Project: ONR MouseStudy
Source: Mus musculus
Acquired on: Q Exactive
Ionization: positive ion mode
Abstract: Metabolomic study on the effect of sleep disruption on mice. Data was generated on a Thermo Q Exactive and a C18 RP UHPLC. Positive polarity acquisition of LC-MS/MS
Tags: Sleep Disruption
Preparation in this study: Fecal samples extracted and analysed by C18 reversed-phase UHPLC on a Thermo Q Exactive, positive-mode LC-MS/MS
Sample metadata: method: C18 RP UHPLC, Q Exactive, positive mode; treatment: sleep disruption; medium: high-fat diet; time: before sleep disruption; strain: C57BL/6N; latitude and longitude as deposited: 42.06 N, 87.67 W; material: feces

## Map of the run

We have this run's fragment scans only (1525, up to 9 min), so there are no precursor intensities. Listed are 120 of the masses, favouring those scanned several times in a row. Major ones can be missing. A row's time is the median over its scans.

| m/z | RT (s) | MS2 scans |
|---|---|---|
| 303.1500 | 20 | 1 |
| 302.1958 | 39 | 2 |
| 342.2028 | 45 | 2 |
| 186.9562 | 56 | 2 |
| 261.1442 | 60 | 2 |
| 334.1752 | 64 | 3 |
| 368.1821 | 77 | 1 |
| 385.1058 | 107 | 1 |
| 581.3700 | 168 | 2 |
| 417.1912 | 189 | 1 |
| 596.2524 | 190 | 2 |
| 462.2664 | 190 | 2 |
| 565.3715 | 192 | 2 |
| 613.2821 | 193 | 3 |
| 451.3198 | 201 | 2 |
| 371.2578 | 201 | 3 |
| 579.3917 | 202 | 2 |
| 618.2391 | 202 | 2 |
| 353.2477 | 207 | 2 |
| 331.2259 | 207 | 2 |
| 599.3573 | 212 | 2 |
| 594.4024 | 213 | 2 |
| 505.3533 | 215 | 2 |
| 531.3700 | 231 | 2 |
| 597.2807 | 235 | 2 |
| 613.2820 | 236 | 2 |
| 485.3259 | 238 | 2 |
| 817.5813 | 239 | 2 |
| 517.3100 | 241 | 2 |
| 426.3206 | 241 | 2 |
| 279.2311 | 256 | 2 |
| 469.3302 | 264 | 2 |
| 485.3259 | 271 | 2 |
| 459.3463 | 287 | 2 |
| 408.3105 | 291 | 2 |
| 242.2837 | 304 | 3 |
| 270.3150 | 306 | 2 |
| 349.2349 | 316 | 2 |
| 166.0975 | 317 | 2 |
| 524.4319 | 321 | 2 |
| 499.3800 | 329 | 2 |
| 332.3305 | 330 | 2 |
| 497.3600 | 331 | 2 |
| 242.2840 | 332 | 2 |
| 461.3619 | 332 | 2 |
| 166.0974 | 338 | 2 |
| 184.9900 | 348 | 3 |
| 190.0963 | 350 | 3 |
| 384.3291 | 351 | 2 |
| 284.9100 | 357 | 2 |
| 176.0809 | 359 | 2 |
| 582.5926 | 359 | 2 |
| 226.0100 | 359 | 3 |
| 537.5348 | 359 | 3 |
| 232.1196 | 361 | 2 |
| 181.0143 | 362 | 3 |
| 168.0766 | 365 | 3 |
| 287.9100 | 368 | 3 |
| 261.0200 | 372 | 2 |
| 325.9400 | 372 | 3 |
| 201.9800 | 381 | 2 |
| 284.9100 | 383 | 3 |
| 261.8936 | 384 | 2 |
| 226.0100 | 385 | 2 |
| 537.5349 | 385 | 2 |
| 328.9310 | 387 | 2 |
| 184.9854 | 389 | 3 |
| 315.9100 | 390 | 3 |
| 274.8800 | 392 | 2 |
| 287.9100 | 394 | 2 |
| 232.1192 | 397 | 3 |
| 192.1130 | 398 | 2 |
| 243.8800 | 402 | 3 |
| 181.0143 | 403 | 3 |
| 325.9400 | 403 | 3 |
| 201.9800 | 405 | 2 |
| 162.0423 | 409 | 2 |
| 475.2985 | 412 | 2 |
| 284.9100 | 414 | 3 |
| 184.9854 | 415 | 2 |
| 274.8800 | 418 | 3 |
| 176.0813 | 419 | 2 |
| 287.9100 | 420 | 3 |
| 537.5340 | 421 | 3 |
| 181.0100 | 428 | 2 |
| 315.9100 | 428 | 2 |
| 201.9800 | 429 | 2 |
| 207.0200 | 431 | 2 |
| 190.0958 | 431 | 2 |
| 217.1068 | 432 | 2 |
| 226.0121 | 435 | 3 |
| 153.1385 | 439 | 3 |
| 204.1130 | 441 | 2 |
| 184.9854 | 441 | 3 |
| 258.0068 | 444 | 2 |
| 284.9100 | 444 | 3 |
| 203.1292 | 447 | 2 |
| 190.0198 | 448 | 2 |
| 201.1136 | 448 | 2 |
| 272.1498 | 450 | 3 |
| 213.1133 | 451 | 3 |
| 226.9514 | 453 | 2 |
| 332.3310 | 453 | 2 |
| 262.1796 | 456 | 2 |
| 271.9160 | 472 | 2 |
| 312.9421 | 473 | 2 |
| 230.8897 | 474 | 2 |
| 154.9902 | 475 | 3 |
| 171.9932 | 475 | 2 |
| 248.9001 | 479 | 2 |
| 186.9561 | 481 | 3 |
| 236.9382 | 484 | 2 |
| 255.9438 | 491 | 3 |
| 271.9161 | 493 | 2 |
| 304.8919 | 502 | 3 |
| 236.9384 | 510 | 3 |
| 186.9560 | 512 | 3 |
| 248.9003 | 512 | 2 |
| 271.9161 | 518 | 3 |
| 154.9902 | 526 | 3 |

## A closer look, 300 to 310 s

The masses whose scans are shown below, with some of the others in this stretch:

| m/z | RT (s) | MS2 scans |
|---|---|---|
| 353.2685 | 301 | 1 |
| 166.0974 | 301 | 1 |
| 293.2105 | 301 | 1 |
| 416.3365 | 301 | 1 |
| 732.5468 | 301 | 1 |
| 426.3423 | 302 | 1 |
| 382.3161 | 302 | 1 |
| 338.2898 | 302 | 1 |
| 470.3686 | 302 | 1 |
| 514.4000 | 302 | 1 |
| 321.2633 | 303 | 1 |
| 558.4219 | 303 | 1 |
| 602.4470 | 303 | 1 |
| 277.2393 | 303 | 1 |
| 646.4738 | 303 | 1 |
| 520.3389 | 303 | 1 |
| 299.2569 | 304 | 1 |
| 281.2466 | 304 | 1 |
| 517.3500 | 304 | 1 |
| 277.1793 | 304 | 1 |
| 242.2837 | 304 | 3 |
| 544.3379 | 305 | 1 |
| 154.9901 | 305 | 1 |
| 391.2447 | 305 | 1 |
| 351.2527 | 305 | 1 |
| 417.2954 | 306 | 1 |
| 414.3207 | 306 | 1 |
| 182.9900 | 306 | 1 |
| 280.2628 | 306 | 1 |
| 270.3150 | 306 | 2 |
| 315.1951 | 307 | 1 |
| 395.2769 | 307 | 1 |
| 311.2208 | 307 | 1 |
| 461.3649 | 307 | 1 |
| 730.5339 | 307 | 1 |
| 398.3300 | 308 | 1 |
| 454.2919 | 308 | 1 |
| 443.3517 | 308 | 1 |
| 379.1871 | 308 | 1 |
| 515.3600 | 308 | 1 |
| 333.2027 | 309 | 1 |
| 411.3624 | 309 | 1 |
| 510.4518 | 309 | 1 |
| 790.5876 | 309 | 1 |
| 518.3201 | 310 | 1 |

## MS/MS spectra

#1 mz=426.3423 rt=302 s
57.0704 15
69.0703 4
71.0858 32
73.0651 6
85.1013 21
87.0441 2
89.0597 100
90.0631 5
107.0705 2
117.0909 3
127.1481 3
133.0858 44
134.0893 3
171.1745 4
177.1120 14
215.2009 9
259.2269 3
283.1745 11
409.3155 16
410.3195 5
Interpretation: Tentatively CCCCCCCCCOCCOCCOCCOCCOCCOCCO or a related isomer (C21H44O7, [M+NH4]+). Estimated probability 0.51.
Assigned peaks:
  57.0704 C4H9+
  69.0703 C5H9+
  71.0858 C5H11+
  73.0651 C4H9O+
  85.1013 C6H13+
  89.0597 C4H9O2+
  133.0858 C6H13O3+
  177.1120 C8H17O4+
  215.2009 C13H27O2+
  283.1745 C12H27O7+
  409.3155 C21H45O7+
Candidates for C21H44O7 [M+NH4]+, with the chance of each:
  CCCCCCCCCOCCOCCOCCOCCOCCOCCO (37%)
  CC(C)CCCCCCOCCOCCOCCOCCOCCOCCO (in silico) (4%)
  something else (59%)

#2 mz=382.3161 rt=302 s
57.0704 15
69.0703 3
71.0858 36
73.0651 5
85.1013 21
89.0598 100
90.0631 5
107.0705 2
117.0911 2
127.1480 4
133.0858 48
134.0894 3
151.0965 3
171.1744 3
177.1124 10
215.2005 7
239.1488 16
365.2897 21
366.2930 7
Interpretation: Tentatively 3,6,9,12,15-Pentaoxatetracosan-1-ol, CCCCCCCCCOCCOCCOCCOCCOCCO or a related isomer (C19H40O6, [M+NH4]+). Estimated probability 0.51.
Assigned peaks:
  57.0704 C4H9+
  71.0858 C5H11+
  73.0651 C4H9O+
  85.1013 C6H13+
  89.0598 C4H9O2+
  133.0858 C6H13O3+
  177.1124 C8H17O4+
  239.1488 C10H23O6+
  365.2897 C19H41O6+
Candidates for C19H40O6 [M+NH4]+, with the chance of each:
  3,6,9,12,15-Pentaoxatetracosan-1-ol, CCCCCCCCCOCCOCCOCCOCCOCCO (37%)
  CCC(C)CCCCCOCCOCCOCCOCCOCCO (7%)
  CCCCCCC(C)COCCOCCOCCOCCOCCO (7%)
  CCCC(C)CCCCOCCOCCOCCOCCOCCO (5%)
  CCCCCC(C)CCOCCOCCOCCOCCOCCO (5%)
  something else (39%)

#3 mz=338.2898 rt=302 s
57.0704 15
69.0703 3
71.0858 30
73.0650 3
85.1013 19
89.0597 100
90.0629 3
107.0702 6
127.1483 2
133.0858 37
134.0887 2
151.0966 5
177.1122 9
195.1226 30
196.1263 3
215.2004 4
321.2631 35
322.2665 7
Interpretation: C17H40NO5+; most likely C17H36O5 as [M+NH4]+. No structure assigned. Estimated probability 1.00.
Assigned peaks:
  57.0704 C4H9+
  71.0858 C5H11+
  85.1013 C6H13+
  107.0702 C4H11O3+
  151.0966 C6H15O4+
  195.1226 C8H19O5+
  321.2631 C17H37O5+
Candidates for C17H36O5 [M+NH4]+, with the chance of each:
  2-[2-[2-(2-nonoxyethoxy)ethoxy]ethoxy]ethanol, CCCCCCCCCOCCOCCOCCOCCO (29%)
  2-[2-[2-[2-(7-methyloctoxy)ethoxy]ethoxy]ethoxy]ethanol, CC(C)CCCCCCOCCOCCOCCOCCO (18%)
  2-[2-[2-[2-(6-methyloctoxy)ethoxy]ethoxy]ethoxy]ethanol, CCC(C)CCCCCOCCOCCOCCOCCO (9%)
  something else (44%)

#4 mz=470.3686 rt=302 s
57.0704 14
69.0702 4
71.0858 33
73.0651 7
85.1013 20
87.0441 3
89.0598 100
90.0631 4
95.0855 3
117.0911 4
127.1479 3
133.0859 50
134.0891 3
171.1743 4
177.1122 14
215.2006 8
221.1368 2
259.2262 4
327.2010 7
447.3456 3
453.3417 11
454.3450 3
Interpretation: Tentatively CCCCCCCCCOCCOCCOCCOCCOCCOCCOCCO or a related isomer (C23H48O8, [M+NH4]+). Estimated probability 0.52.
Assigned peaks:
  57.0704 C4H9+
  69.0702 C5H9+
  71.0858 C5H11+
  73.0651 C4H9O+
  85.1013 C6H13+
  89.0598 C4H9O2+
  117.0911 C6H13O2+
  133.0859 C6H13O3+
  177.1122 C8H17O4+
  215.2006 C13H27O2+
  327.2010 C14H31O8+
  453.3417 C23H49O8+
Candidates for C23H48O8 [M+NH4]+, with the chance of each:
  CCCCCCCCCOCCOCCOCCOCCOCCOCCOCCO (41%)
  CCC(C)CCCCCOCCOCCOCCOCCOCCOCCOCCO (in silico) (3%)
  CC(C)CCCCCCOCCOCCOCCOCCOCCOCCOCCO (in silico) (3%)
  something else (53%)

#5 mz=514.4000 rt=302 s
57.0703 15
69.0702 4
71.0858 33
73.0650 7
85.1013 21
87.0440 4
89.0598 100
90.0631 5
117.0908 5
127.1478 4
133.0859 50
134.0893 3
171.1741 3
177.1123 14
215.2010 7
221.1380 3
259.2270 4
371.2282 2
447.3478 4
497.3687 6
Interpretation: Low-mass fragments fit 89.0598 C4H9O2+, 85.1013 C6H13+, 71.0858 C5H11+, 57.0703 C4H9+. Often a marker: 89.0598 (polyethylene glycol unit); isomers are possible.

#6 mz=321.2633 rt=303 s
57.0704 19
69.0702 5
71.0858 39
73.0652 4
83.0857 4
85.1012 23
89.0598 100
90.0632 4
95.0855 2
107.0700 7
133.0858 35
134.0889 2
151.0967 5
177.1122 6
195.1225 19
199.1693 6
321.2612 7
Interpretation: Comes out with scan 3, and the two masses fit one molecule, C17H36O5, as [M+NH4]+ there and [M+H]+ here. The ion is then C17H37O5+.
Assigned peaks:
  57.0704 C4H9+
  69.0702 C5H9+
  71.0858 C5H11+
  85.1012 C6H13+
  107.0700 C4H11O3+
  151.0967 C6H15O4+
  195.1225 C8H19O5+
  321.2612 C17H37O5+ precursor

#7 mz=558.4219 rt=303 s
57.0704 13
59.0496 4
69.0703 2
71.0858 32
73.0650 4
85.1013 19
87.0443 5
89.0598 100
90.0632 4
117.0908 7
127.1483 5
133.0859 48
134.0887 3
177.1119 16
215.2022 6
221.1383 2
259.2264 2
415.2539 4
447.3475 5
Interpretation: [M+NH4]+ of C27H56O10; best candidate, uncertain: CCCCCCCCCOCCOCCOCCOCCOCCOCCOCCOCCOCCO. Estimated probability 0.54. Likely class: Organooxygen compounds.
Assigned peaks:
  57.0704 C4H9+
  71.0858 C5H11+
  85.1013 C6H13+
  87.0443 C4H7O2+
  89.0598 C4H9O2+
  117.0908 C6H13O2+
  127.1483 C9H19+
  133.0859 C6H13O3+
  177.1119 C8H17O4+
  215.2022 C13H27O2+
  415.2539 C18H39O10+
Candidates for C27H56O10 [M+NH4]+, with the chance of each:
  CCCCCCCCCOCCOCCOCCOCCOCCOCCOCCOCCOCCO (54%)
  something else (46%)

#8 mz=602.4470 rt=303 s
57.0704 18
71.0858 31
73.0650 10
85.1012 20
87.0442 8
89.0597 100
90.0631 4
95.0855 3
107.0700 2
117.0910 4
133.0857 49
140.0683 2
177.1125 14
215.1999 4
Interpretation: [M+NH4]+ of C29H60O11; best candidate, uncertain: CCCCCCCCCOCCOCCOCCOCCOCCOCCOCCOCCOCCOCCO. Estimated probability 0.60. Likely class: Organooxygen compounds.
Assigned peaks:
  57.0704 C4H9+
  71.0858 C5H11+
  73.0650 C4H9O+
  85.1012 C6H13+
  87.0442 C4H7O2+
  89.0597 C4H9O2+
  117.0910 C6H13O2+
  133.0857 C6H13O3+
  177.1125 C8H17O4+
Candidates for C29H60O11 [M+NH4]+, with the chance of each:
  CCCCCCCCCOCCOCCOCCOCCOCCOCCOCCOCCOCCOCCO (60%)
  something else (40%)

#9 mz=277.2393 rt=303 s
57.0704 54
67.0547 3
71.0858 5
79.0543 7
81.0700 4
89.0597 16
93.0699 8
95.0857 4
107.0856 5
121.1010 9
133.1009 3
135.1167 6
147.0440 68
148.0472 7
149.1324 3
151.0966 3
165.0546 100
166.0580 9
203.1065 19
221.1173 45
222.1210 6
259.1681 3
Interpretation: Composition C15H33O4+; not identified further. Much of the strong signal is not assigned to this ion.

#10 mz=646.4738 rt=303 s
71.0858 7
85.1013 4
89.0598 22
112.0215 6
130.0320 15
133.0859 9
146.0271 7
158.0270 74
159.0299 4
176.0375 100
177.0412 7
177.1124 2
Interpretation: Low-mass fragments fit 89.0598 C4H9O2+, 71.0858 C5H11+. Often a marker: 89.0598 (polyethylene glycol unit); isomers are possible. Candidate ion formulas, none certain: C35H68NO7S+ 0.09.

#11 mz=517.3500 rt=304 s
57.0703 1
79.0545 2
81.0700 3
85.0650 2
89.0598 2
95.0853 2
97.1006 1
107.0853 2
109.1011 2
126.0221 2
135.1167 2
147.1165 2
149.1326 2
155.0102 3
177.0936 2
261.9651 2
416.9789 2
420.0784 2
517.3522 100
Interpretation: Tentative composition C31H49O6+. A better scan would help confirm this. Estimated probability 0.76.
Assigned peaks:
  57.0703 C4H9+
  79.0545 C6H7+
  81.0700 C6H9+
  85.0650 C5H9O+
  95.0853 C7H11+
  97.1006 C7H13+
  107.0853 C8H11+
  109.1011 C8H13+
  135.1167 C10H15+
  147.1165 C11H15+
  149.1326 C11H17+
  517.3522 C31H49O6+ precursor

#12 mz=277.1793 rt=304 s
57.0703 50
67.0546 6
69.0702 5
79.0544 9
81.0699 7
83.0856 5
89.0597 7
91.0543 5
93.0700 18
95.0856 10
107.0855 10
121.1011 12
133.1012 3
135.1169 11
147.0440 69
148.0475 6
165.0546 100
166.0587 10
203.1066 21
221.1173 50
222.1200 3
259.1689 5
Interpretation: [M+H]+ of C17H24O3; best candidate, uncertain: 3,5-Di-tert-butyl-4-hydroxycinnamic acid, (E)-, CC(C)(C)c1cc(C=CC(=O)O)cc(C(C)(C)C)c1O. Estimated probability 0.69. Likely class: Cinnamic acids and derivatives.
Assigned peaks:
  57.0703 C4H9+
  67.0546 C5H7+
  69.0702 C5H9+
  79.0544 C6H7+
  81.0699 C6H9+
  83.0856 C6H11+
  91.0543 C7H7+
  93.0700 C7H9+
  95.0856 C7H11+
  107.0855 C8H11+
  121.1011 C9H13+
  135.1169 C10H15+
  147.0440 C9H7O2+
  165.0546 C9H9O3+
  203.1066 C13H15O2+
  221.1173 C13H17O3+
  259.1689 C17H23O2+
Candidates for C17H24O3 [M+H]+, with the chance of each:
  3,5-Di-tert-butyl-4-hydroxycinnamic acid, (E)-, CC(C)(C)c1cc(C=CC(=O)O)cc(C(C)(C)C)c1O (69%)
  6,8-ditert-butyl-2-hydroxy-2,3-dihydrochromen-4-one, CC(C)(C)c1cc2c(c(C(C)(C)C)c1)OC(O)CC2=O (4%)
  something else (27%)

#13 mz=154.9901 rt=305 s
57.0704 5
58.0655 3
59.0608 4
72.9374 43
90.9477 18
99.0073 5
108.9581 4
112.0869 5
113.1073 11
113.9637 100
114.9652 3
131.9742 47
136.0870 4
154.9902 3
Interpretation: Reads as inorganic or metal-containing ion. Estimated probability 0.80.

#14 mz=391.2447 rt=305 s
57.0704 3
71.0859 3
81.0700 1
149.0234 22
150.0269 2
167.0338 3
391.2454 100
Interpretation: Tentative composition C23H35O5+. A better scan would help confirm this. Estimated probability 0.64.
Assigned peaks:
  57.0704 C4H9+
  71.0859 C5H11+
  81.0700 C6H9+
  149.0234 C8H5O3+
  167.0338 C8H7O4+
  391.2454 C23H35O5+ precursor

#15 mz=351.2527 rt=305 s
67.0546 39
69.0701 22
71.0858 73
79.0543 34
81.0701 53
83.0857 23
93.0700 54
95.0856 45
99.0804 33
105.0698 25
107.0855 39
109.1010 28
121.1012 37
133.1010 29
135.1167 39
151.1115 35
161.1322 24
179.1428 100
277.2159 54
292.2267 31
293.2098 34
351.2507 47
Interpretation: Composition C21H35O4+; not identified further. Estimated probability 1.00.
Assigned peaks:
  67.0546 C5H7+
  69.0701 C5H9+
  71.0858 C5H11+
  79.0543 C6H7+
  81.0701 C6H9+
  83.0857 C6H11+
  93.0700 C7H9+
  95.0856 C7H11+
  99.0804 C6H11O+
  105.0698 C8H9+
  107.0855 C8H11+
  109.1010 C8H13+
  121.1012 C9H13+
  133.1010 C10H13+
  135.1167 C10H15+
  151.1115 C10H15O+
  161.1322 C12H17+
  179.1428 C12H19O+
  277.2159 C18H29O2+
  293.2098 C18H29O3+
  351.2507 C21H35O4+ precursor

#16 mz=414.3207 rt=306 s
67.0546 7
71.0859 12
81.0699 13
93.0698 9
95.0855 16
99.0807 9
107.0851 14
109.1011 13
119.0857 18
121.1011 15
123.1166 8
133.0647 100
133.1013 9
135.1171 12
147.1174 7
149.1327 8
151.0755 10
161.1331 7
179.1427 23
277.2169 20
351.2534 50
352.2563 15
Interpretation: C23H44NO5+; most likely C23H40O5 as [M+NH4]+. No structure assigned. A better scan would help confirm this. Estimated probability 0.80.
Assigned peaks:
  67.0546 C5H7+
  71.0859 C5H11+
  81.0699 C6H9+
  93.0698 C7H9+
  95.0855 C7H11+
  99.0807 C6H11O+
  107.0851 C8H11+
  109.1011 C8H13+
  119.0857 C9H11+
  121.1011 C9H13+
  123.1166 C9H15+
  133.0647 C9H9O+
  133.1013 C10H13+
  135.1171 C10H15+
  147.1174 C11H15+
  149.1327 C11H17+
  151.0755 C9H11O2+
  161.1331 C12H17+
  179.1427 C12H19O+
  351.2534 C21H35O4+

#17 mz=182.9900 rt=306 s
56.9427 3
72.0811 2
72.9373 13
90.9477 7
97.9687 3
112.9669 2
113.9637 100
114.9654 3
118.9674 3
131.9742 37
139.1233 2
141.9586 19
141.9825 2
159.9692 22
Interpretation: Reads as inorganic or metal-containing ion. Estimated probability 0.80.

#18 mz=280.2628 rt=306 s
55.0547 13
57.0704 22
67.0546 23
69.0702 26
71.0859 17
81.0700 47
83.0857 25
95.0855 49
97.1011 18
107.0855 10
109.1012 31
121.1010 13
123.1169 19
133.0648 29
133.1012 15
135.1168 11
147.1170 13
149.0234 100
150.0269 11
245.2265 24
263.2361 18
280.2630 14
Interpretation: Composition C18H34NO+; not identified further. Estimated probability 0.96.
Assigned peaks:
  55.0547 C4H7+
  57.0704 C4H9+
  67.0546 C5H7+
  69.0702 C5H9+
  71.0859 C5H11+
  81.0700 C6H9+
  83.0857 C6H11+
  95.0855 C7H11+
  97.1011 C7H13+
  107.0855 C8H11+
  109.1012 C8H13+
  121.1010 C9H13+
  123.1169 C9H15+
  133.1012 C10H13+
  135.1168 C10H15+
  147.1170 C11H15+
  245.2265 C18H29+
  263.2361 C18H31O+
  280.2630 C18H34NO+ precursor

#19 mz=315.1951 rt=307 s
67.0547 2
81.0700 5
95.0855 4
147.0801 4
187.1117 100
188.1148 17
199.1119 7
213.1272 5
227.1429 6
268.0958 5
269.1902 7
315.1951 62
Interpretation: C20H26O3, seen as [M+H]+. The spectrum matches 1,4a-dimethyl-9-oxo-7-propan-2-yl-3,4,10,10a-tetrahydro-2H-phenanthrene-1-carboxylic acid, CC(C)c1ccc2c(c1)C(=O)CC1C(C)(C(=O)O)CCCC21C (MSI level 2).
Assigned peaks:
  147.0801 C10H11O+
  187.1117 C13H15O+
  199.1119 C14H15O+
  213.1272 C15H17O+
  227.1429 C16H19O+
  269.1902 C19H25O+
  315.1951 C20H27O3+ precursor

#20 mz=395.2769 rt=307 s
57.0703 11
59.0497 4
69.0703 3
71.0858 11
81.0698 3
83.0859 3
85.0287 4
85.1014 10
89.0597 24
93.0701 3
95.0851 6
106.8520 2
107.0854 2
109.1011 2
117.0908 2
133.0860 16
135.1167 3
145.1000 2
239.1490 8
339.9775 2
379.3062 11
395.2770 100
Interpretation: C21H40NaO5+; most likely C21H40O5 as [M+Na]+. No structure assigned. A better scan would help confirm this. Estimated probability 0.72.
Assigned peaks:
  57.0703 C4H9+
  59.0497 C3H7O+
  69.0703 C5H9+
  71.0858 C5H11+
  81.0698 C6H9+
  83.0859 C6H11+
  85.0287 C4H5O2+
  85.1014 C6H13+
  93.0701 C7H9+
  95.0851 C7H11+
  107.0854 C8H11+
  109.1011 C8H13+
  117.0908 C6H13O2+
  135.1167 C10H15+
  395.2770 C21H40NaO5+ precursor

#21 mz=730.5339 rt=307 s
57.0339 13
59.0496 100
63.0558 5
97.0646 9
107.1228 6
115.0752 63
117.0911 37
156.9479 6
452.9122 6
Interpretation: Low-mass fragments fit 59.0496 C3H7O+, 57.0339 C3H5O+.

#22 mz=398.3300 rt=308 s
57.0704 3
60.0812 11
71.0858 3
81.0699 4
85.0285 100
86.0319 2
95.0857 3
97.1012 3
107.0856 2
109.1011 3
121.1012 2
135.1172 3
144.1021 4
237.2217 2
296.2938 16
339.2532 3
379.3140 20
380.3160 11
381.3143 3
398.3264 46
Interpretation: Tentative composition C23H44NO4+. Estimated probability 0.80.
Assigned peaks:
  60.0812 C3H10N+
  85.0285 C4H5O2+
  296.2938 C19H38NO+
  380.3160 C23H42NO3+
  398.3264 C23H44NO4+ precursor

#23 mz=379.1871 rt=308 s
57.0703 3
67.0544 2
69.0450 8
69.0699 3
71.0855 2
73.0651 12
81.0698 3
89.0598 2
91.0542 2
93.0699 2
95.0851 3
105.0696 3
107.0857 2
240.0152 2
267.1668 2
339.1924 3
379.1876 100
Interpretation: Tentative composition C22H28NaO4+. Estimated probability 0.58.
Assigned peaks:
  57.0703 C4H9+
  67.0544 C5H7+
  69.0699 C5H9+
  71.0855 C5H11+
  73.0651 C4H9O+
  81.0698 C6H9+
  91.0542 C7H7+
  93.0699 C7H9+
  95.0851 C7H11+
  105.0696 C8H9+
  107.0857 C8H11+
  379.1876 C22H28NaO4+ precursor

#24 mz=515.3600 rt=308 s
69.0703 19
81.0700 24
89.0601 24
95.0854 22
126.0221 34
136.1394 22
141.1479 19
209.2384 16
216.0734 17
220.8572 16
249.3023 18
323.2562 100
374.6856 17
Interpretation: Low-mass fragments fit 95.0854 C7H11+, 89.0601 C4H9O2+, 81.0700 C6H9+, 69.0703 C5H9+. Often a marker: 89.0601 (polyethylene glycol unit); isomers are possible.

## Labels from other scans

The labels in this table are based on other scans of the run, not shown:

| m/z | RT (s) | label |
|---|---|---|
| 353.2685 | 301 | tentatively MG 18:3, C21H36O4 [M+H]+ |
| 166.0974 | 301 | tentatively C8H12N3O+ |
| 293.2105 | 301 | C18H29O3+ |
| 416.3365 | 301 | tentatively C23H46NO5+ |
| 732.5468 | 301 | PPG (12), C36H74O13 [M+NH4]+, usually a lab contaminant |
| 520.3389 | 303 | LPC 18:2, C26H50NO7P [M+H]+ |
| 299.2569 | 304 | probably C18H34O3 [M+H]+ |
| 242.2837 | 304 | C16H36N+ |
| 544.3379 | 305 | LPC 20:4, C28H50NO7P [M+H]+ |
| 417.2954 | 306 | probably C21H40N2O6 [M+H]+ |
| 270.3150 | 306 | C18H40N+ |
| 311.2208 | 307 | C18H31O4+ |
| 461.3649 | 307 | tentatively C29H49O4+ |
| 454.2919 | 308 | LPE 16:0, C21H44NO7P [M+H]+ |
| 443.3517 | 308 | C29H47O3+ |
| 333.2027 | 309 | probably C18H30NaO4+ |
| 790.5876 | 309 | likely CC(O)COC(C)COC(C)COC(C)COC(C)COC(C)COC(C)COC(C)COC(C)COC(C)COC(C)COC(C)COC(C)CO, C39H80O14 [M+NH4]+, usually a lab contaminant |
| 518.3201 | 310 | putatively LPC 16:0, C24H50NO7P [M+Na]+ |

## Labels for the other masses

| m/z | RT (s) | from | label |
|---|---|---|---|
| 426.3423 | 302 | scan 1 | tentatively CCCCCCCCCOCCOCCOCCOCCOCCOCCO or an isomer, C21H44O7 [M+NH4]+, usually a lab contaminant |
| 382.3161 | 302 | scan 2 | tentatively 3,6,9,12,15-Pentaoxatetracosan-1-ol or an isomer, C19H40O6 [M+NH4]+, usually a lab contaminant |
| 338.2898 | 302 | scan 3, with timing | probably [M+NH4]+ of the molecule that gives 321.2633 (C17H36O5) |
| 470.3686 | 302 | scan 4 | tentatively CCCCCCCCCOCCOCCOCCOCCOCCOCCOCCO or an isomer, C23H48O8 [M+NH4]+, usually a lab contaminant |
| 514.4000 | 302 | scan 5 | not assigned |
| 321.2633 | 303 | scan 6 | probably C17H36O5 [M+H]+ |
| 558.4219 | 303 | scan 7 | tentatively CCCCCCCCCOCCOCCOCCOCCOCCOCCOCCOCCOCCO, C27H56O10 [M+NH4]+, usually a lab contaminant |
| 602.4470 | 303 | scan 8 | tentatively CCCCCCCCCOCCOCCOCCOCCOCCOCCOCCOCCOCCOCCO, C29H60O11 [M+NH4]+, usually a lab contaminant |
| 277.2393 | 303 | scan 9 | probably C15H33O4+ (the spectrum may be mixed) |
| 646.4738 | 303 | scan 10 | not assigned |
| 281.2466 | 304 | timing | probably [M+H-H2O]+ of the molecule that gives 299.2569 (C18H34O3) |
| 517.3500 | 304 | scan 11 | tentatively C31H49O6+ |
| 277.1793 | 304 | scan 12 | tentatively 3,5-Di-tert-butyl-4-hydroxycinnamic acid, (E)-, C17H24O3 [M+H]+, usually a lab contaminant |
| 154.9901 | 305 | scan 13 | probably an inorganic or metal-containing ion |
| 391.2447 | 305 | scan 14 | tentatively C23H35O5+ |
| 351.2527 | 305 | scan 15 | C21H35O4+ |
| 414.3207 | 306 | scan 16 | probably C23H40O5 [M+NH4]+ |
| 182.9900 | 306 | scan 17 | probably an inorganic or metal-containing ion |
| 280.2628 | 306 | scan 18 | C18H34NO+ |
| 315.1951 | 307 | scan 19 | putatively 1,4a-dimethyl-9-oxo-7-propan-2-yl-3,4,10,10a-tetrahydro-2H-phenanthrene-1-carboxylic acid, C20H26O3 [M+H]+ |
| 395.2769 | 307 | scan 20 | probably C21H40O5 [M+Na]+ |
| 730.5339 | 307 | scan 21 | not assigned |
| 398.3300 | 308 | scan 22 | tentatively C23H44NO4+ |
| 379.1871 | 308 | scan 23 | tentatively C22H28NaO4+ |
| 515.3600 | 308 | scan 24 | not assigned |
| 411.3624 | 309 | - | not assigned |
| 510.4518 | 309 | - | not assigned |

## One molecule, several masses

- At 303 s, 2 masses probably come from one molecule, C17H36O5: 321.2633 [M+H]+ and 338.2898 [M+NH4]+.
- At 304 s, 2 masses probably come from one molecule, C18H34O3: 299.2569 [M+H]+ and 281.2466 [M+H-H2O]+.